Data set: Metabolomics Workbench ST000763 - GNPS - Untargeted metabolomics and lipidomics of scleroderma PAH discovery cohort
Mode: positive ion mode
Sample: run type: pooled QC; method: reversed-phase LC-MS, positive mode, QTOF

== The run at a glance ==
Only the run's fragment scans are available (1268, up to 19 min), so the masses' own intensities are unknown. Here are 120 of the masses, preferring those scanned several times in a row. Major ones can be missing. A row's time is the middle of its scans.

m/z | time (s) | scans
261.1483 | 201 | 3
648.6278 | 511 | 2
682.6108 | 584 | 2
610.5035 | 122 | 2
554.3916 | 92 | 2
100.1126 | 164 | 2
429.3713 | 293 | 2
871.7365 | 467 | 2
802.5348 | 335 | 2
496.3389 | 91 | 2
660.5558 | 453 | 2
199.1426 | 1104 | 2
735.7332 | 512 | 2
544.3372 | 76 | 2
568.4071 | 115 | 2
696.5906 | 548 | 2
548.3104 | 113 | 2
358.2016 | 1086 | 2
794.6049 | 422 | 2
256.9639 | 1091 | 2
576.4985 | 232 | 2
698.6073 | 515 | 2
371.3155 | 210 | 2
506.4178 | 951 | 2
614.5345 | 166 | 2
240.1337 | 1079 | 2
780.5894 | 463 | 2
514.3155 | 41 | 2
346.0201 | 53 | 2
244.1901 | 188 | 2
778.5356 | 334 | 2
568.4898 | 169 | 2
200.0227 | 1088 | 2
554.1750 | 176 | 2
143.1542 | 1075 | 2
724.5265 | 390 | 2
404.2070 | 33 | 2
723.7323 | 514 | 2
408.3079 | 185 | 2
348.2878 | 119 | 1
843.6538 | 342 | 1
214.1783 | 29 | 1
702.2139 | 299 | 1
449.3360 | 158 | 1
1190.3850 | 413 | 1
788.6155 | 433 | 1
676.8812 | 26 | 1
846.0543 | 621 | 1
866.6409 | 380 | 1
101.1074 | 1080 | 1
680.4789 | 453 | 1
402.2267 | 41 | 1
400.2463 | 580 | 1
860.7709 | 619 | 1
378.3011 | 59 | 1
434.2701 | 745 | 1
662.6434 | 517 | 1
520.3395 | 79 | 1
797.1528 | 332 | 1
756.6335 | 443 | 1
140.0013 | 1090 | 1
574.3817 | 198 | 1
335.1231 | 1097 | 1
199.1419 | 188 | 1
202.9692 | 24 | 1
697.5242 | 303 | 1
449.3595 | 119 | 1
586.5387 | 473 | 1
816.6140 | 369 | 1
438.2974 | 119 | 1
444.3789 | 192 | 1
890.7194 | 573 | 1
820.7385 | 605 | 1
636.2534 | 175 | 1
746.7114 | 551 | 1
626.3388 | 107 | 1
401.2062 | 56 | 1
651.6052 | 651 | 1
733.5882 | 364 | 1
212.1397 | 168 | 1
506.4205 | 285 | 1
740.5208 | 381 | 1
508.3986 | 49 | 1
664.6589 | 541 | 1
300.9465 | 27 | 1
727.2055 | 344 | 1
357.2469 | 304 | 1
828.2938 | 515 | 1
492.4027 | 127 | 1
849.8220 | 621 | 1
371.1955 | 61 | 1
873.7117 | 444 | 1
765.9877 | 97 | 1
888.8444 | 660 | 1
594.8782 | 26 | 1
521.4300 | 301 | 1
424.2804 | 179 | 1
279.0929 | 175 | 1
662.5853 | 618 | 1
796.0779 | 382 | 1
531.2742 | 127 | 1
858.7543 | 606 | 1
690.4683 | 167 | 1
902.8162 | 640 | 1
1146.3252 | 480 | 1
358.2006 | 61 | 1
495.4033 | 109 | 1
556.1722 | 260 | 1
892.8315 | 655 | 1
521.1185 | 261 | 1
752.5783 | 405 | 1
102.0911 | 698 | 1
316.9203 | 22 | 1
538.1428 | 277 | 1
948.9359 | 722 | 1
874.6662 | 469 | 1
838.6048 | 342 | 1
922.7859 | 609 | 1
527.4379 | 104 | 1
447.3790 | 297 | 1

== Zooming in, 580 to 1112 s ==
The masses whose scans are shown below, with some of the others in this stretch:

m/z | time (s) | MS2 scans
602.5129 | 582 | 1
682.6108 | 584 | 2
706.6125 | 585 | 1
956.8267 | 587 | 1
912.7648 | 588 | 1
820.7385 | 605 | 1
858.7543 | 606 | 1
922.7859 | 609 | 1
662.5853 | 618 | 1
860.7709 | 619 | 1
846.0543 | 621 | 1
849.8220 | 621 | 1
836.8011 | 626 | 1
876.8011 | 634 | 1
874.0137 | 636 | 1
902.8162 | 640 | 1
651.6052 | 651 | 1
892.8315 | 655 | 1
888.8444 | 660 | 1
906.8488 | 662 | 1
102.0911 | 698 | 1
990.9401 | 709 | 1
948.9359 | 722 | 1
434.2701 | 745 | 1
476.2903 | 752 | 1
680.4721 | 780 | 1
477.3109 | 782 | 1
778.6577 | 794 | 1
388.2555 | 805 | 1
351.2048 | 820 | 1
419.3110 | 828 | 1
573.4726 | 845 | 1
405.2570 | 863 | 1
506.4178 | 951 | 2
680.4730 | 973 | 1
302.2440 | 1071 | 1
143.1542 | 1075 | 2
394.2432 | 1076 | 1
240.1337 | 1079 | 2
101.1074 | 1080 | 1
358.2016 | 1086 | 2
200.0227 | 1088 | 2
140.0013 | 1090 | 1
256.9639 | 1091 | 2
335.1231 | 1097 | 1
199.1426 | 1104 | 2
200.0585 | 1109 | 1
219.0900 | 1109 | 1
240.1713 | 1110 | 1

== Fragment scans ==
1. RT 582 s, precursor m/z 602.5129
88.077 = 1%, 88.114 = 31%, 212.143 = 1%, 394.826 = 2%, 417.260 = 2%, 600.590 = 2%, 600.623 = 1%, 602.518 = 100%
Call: Ion formula probably C38H68NO4+. This scan alone may not settle the call.

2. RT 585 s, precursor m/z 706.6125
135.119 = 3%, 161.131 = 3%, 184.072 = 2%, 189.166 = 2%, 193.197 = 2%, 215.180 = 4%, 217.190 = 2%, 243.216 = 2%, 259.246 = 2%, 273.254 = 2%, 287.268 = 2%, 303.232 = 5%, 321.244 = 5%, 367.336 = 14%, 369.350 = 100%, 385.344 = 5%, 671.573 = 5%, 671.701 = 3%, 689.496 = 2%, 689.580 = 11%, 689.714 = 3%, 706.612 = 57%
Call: [M+NH4]+ of CE 20:4;O, C47H76O3. This scan alone may not settle the call.
Peaks:
  706.612 C47H80NO3+ precursor
  671.573 C47H75O2+ (loss of H2O + NH3)
  369.350 C27H45+
  367.336 C27H43+
  321.244 C20H33O3+
  303.232 C20H31O2+

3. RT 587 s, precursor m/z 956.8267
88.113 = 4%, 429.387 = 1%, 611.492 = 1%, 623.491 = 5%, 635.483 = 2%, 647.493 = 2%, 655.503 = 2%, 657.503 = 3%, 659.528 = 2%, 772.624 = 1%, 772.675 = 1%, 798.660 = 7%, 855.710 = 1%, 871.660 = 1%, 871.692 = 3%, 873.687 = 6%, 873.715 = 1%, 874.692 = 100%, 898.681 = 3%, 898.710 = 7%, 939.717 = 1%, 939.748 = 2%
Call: Ion formula probably C60H110NO7+. Another ion of the same compound would help confirm this.

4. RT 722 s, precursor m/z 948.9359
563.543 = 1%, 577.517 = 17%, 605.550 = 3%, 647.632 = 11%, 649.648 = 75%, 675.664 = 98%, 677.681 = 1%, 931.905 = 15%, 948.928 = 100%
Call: Ion formula probably C61H122NO5+.
Peaks:
  948.928 C61H122NO5+ precursor
  931.905 C61H119O5+ (loss of NH3)
  675.664 C45H87O3+
  649.648 C43H85O3+
  647.632 C43H83O3+

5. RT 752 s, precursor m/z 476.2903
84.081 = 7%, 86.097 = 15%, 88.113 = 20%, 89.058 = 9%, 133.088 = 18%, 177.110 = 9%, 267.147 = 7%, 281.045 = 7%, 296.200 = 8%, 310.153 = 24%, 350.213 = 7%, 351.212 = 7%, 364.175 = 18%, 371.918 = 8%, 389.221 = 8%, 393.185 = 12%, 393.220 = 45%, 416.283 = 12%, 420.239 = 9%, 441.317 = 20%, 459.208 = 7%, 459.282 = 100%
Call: Small ions: 88.113 C5H14N+, 86.097 C5H12N+, 84.081 C5H10N+.

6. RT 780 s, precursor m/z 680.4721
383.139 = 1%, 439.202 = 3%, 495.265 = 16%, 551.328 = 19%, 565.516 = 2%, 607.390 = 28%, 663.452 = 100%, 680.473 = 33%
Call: Formula candidates: C35H70NO9S+, score 0.17.

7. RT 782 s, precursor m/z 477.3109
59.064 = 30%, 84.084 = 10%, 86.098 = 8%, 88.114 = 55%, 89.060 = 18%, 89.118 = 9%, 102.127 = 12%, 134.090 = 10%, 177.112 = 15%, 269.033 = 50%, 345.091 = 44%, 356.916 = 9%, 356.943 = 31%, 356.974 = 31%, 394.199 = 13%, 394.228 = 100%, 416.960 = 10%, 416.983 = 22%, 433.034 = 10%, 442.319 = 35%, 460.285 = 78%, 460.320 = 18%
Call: Losses from the precursor: NH3 to 460.285. Small ions: 102.127 C6H16N+, 89.060 C4H9O2+, 86.098 C5H12N+.

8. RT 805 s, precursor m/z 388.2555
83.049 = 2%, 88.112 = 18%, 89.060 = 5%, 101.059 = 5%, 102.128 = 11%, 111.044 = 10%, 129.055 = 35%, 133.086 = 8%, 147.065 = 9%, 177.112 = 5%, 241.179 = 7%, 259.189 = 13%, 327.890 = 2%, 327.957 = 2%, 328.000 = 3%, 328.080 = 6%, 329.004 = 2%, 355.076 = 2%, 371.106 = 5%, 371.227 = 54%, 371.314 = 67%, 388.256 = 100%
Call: Ion formula probably C16H38NO9+.
Peaks:
  388.256 C16H38NO9+ precursor
  371.227 C16H35O9+ (loss of NH3)
  241.179 C14H25O3+
  177.112 C8H17O4+
  147.065 C6H11O4+
  133.086 C6H13O3+
  129.055 C6H9O3+
  111.044 C6H7O2+
  101.059 C5H9O2+
  89.060 C4H9O2+

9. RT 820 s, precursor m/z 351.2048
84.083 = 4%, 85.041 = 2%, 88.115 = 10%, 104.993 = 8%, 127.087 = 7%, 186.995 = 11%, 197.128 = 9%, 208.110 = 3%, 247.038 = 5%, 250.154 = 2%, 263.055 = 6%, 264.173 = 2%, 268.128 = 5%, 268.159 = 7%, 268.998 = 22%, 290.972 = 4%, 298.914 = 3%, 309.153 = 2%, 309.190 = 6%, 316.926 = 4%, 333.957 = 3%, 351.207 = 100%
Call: Small ions: 127.087 C6H11N2O+, 85.041 C3H5N2O+.

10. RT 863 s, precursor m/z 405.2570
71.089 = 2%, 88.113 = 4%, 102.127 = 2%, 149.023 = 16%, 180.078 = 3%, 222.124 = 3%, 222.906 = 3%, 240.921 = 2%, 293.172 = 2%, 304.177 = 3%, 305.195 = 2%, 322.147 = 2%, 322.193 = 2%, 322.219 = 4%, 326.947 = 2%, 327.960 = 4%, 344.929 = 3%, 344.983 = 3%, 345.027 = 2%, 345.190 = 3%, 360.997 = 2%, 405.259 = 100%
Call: Small ions: 102.127 C6H16N+, 88.113 C5H14N+.

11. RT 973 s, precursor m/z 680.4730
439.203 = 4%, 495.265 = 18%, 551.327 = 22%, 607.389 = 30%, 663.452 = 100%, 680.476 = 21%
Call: Formula candidates: C35H70NO9S+, score 0.19.

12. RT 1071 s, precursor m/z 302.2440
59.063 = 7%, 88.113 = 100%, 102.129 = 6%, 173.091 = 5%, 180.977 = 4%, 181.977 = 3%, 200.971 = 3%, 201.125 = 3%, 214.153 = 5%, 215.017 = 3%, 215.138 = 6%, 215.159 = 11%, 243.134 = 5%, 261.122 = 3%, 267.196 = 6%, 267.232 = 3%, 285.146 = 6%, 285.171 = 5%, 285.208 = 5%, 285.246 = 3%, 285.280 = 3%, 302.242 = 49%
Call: Small ions: 88.113 C5H14N+. Formula candidates: C15H32N3O3+, score 0.09.

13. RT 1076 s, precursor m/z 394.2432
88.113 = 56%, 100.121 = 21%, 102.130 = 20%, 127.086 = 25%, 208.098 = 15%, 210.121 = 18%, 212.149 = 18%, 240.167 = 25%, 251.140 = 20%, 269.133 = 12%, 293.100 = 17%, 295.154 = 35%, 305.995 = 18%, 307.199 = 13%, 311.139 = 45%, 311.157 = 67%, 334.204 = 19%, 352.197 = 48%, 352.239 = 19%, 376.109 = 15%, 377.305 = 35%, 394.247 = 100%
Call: Losses from the precursor: C3H6 to 352.197. Small ions: 88.113 C5H14N+.

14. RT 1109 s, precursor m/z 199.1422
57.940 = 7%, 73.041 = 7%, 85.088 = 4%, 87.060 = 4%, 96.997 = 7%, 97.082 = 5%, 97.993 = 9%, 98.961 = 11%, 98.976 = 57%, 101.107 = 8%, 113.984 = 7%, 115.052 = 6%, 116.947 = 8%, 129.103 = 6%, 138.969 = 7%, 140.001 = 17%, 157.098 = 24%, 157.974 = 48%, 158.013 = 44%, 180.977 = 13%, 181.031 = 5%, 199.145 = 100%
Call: Small ions: 129.103 C6H13N2O+, 101.107 C5H13N2+.

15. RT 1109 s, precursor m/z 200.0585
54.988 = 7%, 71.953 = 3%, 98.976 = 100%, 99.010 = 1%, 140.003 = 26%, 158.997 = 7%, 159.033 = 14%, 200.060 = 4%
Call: Likely calcium adduct ion: CaC7H14NO3+.

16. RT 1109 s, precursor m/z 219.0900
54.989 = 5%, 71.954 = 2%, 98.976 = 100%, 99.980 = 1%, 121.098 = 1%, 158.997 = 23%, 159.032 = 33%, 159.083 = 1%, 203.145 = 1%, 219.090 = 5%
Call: Likely metal adduct ion.

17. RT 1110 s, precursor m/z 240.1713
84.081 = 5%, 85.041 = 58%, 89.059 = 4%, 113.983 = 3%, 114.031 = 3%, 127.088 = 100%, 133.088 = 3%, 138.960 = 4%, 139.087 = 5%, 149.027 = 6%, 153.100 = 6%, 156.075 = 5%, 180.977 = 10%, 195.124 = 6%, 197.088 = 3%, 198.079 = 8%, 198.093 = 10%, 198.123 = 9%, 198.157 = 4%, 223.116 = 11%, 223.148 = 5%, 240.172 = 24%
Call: Small ions: 127.088 C6H11N2O+, 84.081 C5H10N+.

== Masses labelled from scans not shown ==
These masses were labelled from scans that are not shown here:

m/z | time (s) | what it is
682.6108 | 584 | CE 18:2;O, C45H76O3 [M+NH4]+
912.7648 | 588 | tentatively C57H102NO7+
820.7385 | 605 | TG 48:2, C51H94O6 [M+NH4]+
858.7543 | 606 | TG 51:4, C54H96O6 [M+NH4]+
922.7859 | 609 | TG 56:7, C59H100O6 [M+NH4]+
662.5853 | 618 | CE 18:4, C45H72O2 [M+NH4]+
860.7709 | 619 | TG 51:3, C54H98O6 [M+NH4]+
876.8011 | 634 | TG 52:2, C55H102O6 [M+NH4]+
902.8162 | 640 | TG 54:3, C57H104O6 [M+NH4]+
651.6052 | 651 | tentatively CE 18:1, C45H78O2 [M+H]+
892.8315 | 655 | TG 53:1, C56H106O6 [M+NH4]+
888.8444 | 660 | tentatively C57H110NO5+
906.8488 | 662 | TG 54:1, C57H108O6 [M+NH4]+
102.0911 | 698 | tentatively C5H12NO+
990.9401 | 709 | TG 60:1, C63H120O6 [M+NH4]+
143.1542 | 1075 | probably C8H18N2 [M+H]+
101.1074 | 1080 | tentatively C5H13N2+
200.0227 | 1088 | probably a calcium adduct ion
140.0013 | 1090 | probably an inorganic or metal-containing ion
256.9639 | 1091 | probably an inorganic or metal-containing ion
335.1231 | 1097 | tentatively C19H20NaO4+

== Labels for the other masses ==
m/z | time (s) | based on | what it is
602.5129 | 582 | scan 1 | tentatively C38H68NO4+
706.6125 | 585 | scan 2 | likely CE 20:4;O, C47H76O3 [M+NH4]+
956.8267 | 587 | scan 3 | tentatively C60H110NO7+
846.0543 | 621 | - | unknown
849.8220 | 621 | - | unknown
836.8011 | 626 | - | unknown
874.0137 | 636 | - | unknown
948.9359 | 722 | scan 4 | tentatively C61H122NO5+
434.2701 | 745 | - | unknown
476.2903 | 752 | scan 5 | unknown
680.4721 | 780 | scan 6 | unknown
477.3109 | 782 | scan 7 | unknown
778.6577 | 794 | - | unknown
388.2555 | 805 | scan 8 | tentatively C16H38NO9+
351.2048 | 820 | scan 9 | unknown
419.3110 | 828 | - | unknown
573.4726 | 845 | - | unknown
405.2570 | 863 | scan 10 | unknown
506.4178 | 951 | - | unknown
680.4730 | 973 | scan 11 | unknown
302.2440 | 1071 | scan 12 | unknown
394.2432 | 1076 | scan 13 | unknown
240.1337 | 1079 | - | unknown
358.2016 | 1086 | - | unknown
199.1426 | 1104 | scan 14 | unknown
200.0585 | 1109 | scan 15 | probably a calcium adduct ion
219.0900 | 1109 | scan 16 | probably a metal adduct ion
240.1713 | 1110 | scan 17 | unknown